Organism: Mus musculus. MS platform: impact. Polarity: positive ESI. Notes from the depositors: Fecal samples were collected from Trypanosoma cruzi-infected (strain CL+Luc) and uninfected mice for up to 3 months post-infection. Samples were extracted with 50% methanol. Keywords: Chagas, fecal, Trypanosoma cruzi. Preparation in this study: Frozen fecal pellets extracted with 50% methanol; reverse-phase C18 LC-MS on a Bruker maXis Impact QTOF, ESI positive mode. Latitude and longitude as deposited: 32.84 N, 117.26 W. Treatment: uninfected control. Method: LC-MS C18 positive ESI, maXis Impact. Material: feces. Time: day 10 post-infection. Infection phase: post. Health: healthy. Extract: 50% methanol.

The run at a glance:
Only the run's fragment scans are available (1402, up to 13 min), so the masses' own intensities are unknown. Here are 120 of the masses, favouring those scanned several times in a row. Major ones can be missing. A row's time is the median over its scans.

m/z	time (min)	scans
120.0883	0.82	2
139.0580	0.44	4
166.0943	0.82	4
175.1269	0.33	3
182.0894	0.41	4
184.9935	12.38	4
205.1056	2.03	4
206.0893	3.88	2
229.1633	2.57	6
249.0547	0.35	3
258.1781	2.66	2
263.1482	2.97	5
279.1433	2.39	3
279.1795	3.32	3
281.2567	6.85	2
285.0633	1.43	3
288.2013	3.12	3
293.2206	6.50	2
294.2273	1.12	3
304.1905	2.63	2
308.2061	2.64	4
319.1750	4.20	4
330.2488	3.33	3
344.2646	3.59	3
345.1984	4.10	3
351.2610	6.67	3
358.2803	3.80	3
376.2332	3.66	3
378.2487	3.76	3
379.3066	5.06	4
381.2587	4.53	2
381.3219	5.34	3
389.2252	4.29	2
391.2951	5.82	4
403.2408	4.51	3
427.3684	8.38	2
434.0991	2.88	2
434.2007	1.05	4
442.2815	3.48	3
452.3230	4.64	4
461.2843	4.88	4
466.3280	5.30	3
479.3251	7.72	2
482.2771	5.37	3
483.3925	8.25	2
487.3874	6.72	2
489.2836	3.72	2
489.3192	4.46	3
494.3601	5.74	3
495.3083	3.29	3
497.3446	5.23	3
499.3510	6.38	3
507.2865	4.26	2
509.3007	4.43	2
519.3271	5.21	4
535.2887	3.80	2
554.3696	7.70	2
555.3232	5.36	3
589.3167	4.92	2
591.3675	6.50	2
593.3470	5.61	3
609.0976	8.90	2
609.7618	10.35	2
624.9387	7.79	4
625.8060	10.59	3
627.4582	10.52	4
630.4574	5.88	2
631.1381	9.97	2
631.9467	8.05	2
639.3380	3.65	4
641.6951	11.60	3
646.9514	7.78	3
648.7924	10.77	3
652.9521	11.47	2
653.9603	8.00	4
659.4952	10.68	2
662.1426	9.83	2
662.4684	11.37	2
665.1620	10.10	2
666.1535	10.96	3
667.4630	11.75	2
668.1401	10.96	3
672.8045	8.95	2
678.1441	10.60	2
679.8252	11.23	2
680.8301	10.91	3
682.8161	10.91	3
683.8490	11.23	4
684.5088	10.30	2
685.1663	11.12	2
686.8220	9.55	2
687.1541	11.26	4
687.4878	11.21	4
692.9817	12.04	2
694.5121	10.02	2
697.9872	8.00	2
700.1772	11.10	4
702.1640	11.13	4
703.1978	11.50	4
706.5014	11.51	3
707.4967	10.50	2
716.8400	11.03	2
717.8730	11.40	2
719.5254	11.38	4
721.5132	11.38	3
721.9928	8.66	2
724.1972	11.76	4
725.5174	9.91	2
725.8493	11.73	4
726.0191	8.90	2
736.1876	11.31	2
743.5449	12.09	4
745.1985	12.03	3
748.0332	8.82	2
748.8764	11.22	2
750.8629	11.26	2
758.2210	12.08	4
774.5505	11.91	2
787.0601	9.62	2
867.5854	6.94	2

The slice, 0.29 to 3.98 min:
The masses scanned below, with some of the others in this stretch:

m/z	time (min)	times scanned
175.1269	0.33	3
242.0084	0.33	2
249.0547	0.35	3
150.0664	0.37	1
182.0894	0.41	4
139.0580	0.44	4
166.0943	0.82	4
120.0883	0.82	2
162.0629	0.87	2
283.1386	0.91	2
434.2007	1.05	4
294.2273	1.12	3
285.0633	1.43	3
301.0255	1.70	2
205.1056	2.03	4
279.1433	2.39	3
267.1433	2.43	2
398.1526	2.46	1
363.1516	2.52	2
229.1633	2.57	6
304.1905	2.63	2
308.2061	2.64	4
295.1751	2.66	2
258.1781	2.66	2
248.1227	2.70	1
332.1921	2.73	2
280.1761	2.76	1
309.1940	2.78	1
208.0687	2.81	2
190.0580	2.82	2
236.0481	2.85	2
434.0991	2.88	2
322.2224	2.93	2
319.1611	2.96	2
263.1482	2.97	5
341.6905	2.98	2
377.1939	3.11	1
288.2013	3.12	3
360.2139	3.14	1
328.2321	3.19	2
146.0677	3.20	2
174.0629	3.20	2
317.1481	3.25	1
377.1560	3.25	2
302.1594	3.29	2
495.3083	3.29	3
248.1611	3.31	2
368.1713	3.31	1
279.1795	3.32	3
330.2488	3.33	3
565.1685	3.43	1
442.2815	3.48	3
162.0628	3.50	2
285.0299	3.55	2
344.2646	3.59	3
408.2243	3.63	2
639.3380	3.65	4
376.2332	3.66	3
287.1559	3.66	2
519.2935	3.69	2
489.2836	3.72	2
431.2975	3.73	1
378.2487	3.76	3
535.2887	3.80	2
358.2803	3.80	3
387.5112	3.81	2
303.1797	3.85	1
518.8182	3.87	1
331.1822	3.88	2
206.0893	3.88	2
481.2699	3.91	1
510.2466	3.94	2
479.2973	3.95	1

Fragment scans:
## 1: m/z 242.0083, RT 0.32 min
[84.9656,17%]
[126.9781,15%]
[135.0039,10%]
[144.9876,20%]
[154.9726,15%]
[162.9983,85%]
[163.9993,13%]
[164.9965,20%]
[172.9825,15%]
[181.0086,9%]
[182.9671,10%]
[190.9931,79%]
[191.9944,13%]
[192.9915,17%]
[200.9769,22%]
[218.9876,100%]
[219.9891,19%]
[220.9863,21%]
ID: Reads as inorganic or metal-containing ion. Estimated probability 0.80.

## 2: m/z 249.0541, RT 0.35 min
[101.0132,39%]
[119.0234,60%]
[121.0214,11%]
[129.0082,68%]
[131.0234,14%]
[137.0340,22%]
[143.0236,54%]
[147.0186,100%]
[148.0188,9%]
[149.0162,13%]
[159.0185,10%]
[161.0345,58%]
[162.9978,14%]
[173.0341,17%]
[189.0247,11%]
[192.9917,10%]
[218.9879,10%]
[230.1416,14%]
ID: Probably not a sample metabolite as such: calcium adduct ion, CaC11H14N2Cl+. Estimated probability 0.58.

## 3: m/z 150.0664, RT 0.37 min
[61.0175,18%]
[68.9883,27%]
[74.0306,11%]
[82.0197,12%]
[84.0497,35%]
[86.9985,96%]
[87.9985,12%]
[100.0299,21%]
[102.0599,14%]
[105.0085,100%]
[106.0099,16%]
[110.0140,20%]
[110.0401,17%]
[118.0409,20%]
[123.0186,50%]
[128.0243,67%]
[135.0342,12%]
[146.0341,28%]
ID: Neutral losses: CH4O to 118.0409, C2H7N to 105.0085. Formula: undetermined. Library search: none.

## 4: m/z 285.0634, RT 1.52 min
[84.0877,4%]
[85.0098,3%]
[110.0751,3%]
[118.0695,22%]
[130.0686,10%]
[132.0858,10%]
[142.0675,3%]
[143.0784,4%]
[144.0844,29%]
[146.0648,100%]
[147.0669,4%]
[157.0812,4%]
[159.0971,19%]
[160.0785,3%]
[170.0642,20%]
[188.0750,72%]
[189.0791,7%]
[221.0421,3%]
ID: Tentative composition C11H14N2O5P+. Some main peaks are unassigned, so the spectrum may be mixed.

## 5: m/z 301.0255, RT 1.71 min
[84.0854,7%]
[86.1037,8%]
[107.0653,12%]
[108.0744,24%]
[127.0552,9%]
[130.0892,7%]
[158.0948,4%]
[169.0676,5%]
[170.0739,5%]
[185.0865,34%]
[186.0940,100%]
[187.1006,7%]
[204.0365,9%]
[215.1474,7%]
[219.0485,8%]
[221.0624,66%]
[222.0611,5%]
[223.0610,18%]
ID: By mass alone: 127.0552 C10H7+. Ranked ion formulas (unconfirmed): C12H14ClN2OS2+ 0.19. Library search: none.

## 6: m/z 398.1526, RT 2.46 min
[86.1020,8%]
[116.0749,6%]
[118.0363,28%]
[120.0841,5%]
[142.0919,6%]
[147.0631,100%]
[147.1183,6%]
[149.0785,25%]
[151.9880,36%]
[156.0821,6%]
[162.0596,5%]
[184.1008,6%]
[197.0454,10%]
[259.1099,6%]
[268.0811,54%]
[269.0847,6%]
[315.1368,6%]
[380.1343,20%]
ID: By mass alone: 156.0821 C11H10N+, 147.1183 C11H15+. Formula: undetermined. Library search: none.

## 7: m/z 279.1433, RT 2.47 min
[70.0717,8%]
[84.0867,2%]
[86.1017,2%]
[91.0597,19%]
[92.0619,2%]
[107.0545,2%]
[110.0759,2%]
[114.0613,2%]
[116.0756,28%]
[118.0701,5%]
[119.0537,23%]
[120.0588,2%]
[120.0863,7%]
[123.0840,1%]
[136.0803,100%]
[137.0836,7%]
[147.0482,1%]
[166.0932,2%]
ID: Tentative composition C12H23O7+. This spectrum alone may not be enough to confirm it. Some main peaks are unassigned, so the spectrum may be mixed.

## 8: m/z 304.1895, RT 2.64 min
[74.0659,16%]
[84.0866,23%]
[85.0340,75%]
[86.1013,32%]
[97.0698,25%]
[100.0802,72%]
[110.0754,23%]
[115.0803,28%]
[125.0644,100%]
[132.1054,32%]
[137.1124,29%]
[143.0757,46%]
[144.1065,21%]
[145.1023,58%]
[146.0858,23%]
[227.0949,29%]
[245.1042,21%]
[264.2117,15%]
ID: By mass alone: 145.1023 C11H13+. Formula: undetermined. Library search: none.

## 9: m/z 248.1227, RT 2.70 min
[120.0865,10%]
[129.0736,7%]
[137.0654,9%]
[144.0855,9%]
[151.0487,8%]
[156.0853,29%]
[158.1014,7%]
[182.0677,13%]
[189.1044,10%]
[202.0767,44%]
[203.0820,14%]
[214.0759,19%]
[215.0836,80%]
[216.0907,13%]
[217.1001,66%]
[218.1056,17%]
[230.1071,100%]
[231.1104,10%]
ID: Reads as metal adduct ion. Estimated probability 0.51.

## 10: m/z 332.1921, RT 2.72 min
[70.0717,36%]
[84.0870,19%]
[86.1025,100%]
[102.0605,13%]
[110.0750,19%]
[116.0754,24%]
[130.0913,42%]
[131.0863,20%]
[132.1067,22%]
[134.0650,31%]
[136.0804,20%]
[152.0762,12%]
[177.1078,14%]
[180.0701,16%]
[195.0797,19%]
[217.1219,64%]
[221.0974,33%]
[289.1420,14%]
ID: By mass alone: 131.0863 C10H11+. Formula: undetermined. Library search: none.

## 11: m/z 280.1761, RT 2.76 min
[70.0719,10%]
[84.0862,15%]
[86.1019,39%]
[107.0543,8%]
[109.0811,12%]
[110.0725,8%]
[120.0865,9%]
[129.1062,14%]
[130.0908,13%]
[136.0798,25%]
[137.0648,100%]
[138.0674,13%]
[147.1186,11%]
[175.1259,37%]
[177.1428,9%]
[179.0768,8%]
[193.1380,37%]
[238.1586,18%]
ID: By mass alone: 147.1186 C11H15+. Formula: undetermined. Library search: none.

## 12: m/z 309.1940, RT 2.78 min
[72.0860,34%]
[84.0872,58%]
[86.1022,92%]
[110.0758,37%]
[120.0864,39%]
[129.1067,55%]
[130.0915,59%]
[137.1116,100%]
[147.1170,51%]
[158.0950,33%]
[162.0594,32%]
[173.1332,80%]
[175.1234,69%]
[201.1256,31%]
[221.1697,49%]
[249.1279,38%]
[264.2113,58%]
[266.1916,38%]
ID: Tentative composition C15H25N4O3+. This scan alone may not settle the call. Some main peaks are unassigned, so the spectrum may be mixed.

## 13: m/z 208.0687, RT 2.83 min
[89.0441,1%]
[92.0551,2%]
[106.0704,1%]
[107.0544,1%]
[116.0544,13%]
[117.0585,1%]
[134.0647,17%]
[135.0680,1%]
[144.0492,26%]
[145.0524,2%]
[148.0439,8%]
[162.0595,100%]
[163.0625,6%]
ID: Ion C7H9F3N3O+; neutral C7H8F3N3O, RDBE 4; structure open.

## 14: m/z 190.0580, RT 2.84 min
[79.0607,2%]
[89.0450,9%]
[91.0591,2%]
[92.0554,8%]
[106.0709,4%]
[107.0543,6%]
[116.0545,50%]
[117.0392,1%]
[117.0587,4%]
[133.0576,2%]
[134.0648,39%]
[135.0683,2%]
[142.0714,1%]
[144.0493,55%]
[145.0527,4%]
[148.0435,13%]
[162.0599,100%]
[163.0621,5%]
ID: Probably not a sample metabolite as such: aluminium adduct ion, AlC10H11O2+. Estimated probability 0.58.

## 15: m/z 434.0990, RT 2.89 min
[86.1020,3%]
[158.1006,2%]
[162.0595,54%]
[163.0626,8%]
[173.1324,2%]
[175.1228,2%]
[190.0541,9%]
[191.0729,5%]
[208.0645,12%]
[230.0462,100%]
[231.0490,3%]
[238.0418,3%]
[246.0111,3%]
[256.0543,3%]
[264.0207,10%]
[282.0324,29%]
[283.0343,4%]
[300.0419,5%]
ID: Ranked ion formulas (unconfirmed): C15H21N3O10P+ 0.21. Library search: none.

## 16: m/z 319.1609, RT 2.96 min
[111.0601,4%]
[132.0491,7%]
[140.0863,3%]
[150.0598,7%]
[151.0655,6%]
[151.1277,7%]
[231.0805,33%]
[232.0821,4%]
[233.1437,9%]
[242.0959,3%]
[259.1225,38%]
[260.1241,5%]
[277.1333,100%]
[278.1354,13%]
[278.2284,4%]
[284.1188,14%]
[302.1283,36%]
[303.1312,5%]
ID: Reads as metal adduct ion. Estimated probability 0.55.

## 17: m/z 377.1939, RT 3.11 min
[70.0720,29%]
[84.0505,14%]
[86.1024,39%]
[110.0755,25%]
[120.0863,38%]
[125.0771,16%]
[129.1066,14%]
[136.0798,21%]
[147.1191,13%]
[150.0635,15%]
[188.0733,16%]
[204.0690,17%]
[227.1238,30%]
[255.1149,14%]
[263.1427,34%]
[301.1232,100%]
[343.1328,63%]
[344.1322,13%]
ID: Tentative composition C16H29N2O8+. This scan alone may not settle the call. Some main peaks are unassigned, so the spectrum may be mixed.

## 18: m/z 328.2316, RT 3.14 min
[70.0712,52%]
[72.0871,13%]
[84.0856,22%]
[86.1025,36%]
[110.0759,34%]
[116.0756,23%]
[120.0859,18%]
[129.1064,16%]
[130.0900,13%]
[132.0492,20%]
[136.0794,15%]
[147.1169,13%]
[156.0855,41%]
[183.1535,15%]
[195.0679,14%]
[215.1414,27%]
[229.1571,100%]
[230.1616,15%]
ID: Tentative composition C14H34NO7+. This spectrum alone may not be enough to confirm it. Some main peaks are unassigned, so the spectrum may be mixed.

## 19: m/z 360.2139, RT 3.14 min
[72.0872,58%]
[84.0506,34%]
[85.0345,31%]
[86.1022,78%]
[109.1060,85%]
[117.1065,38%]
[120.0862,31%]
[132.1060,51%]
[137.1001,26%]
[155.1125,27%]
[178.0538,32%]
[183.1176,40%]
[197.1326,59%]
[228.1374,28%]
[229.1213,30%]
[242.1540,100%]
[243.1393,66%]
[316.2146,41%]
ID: Composition C16H30N3O6+; not identified further. This scan alone may not settle the call. Some main peaks are unassigned, so the spectrum may be mixed.

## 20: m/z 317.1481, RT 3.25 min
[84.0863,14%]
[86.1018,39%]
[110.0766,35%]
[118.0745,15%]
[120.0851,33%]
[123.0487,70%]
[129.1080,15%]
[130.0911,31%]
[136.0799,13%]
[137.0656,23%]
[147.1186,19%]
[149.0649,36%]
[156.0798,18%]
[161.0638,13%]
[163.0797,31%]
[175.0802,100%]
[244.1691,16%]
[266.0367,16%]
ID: Tentative composition C15H22N2NaO4+. Another ion of the same compound would help confirm this. Some main peaks are unassigned, so the spectrum may be mixed.

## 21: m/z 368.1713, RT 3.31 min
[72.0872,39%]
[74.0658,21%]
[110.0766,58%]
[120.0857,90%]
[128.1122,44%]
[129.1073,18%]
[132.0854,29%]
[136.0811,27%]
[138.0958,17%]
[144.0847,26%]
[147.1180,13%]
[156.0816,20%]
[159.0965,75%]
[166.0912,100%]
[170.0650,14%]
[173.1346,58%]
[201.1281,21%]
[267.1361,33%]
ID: By mass alone: 156.0816 C11H10N+, 147.1180 C11H15+. Formula: undetermined. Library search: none.

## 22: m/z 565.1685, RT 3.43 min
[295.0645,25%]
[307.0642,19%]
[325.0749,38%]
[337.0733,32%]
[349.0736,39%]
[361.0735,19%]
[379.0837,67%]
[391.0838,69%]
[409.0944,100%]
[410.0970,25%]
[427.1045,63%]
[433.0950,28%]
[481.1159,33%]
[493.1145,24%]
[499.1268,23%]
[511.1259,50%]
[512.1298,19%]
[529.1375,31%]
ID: Ranked ion formulas (unconfirmed): C28H30NaO11+ 0.13. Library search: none.

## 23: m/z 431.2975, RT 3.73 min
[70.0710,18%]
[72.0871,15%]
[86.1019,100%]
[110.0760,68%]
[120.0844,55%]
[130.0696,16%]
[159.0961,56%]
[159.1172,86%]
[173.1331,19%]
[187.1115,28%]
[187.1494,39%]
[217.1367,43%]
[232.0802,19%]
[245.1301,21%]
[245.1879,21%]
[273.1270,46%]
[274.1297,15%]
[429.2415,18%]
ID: Formula: undetermined. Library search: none.

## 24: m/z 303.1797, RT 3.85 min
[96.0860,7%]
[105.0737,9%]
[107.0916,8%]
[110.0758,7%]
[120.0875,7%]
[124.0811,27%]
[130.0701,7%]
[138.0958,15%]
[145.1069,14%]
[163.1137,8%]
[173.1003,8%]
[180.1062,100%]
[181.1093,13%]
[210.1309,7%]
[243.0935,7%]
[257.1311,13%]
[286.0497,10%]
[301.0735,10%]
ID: Tentative composition C11H23N6O4+. This spectrum alone may not be enough to confirm it. Some main peaks are unassigned, so the spectrum may be mixed.

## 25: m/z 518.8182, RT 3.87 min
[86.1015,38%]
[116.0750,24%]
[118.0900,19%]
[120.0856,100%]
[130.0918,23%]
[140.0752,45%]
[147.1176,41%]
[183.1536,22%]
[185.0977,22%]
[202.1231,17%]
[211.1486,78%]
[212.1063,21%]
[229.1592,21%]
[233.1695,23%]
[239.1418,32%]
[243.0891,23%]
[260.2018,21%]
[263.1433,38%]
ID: Formula: undetermined. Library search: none.

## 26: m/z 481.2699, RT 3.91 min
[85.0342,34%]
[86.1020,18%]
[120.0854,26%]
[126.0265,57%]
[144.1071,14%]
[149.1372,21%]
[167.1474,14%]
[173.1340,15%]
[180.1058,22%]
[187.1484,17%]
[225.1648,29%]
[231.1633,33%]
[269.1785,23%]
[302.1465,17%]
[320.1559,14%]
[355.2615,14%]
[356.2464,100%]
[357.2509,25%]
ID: By mass alone: 173.1340 C13H17+. Formula: undetermined. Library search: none.

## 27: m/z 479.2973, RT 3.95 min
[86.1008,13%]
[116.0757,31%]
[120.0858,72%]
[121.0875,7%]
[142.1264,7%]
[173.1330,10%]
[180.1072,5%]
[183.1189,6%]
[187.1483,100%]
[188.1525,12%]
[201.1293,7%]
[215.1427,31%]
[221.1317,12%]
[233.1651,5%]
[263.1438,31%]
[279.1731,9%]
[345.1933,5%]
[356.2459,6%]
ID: Ranked ion formulas (unconfirmed): C26H43N2O4S+ 0.09. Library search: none.

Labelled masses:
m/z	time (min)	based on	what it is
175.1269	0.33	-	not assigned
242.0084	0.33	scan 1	probably an inorganic or metal-containing ion
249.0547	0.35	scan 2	probably a calcium adduct ion
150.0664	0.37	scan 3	not assigned
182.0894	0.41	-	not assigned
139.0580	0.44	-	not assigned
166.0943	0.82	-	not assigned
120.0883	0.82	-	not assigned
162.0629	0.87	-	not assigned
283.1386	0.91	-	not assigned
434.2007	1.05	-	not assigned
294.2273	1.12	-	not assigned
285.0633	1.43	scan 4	tentatively C11H14N2O5P+ (the spectrum may be mixed)
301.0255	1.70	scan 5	not assigned
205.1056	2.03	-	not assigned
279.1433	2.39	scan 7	tentatively C12H23O7+ (the spectrum may be mixed)
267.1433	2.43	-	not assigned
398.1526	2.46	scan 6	not assigned
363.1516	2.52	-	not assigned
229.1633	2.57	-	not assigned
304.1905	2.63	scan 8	not assigned
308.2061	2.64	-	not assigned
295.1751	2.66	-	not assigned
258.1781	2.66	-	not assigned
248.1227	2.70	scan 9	probably a metal adduct ion
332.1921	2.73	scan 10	not assigned
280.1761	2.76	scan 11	not assigned
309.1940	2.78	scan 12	tentatively C15H25N4O3+ (the spectrum may be mixed)
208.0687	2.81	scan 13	C7H9F3N3O+
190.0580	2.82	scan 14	probably an aluminium adduct ion
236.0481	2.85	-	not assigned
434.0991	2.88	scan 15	not assigned
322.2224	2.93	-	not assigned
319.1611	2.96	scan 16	probably a metal adduct ion
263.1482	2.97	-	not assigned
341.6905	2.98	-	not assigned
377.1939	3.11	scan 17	tentatively C16H29N2O8+ (the spectrum may be mixed)
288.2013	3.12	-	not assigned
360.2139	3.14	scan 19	probably C16H30N3O6+ (the spectrum may be mixed)
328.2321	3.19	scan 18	tentatively C14H34NO7+ (the spectrum may be mixed)
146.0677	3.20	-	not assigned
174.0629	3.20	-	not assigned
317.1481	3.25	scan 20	tentatively C15H22N2NaO4+ (the spectrum may be mixed)
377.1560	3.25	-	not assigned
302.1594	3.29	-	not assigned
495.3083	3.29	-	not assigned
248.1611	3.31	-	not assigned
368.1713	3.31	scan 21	not assigned
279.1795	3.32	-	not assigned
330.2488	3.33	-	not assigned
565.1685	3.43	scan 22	not assigned
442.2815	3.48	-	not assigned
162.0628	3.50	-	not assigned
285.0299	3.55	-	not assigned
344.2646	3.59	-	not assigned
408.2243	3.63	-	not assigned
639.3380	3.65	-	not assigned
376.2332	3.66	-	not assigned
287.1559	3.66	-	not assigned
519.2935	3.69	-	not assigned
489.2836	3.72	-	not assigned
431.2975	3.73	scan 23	not assigned
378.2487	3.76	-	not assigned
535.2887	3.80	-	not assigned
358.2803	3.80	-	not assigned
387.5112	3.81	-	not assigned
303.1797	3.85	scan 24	tentatively C11H23N6O4+ (the spectrum may be mixed)
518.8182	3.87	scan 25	not assigned
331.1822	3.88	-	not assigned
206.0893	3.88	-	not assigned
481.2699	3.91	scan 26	not assigned
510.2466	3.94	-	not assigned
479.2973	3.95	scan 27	not assigned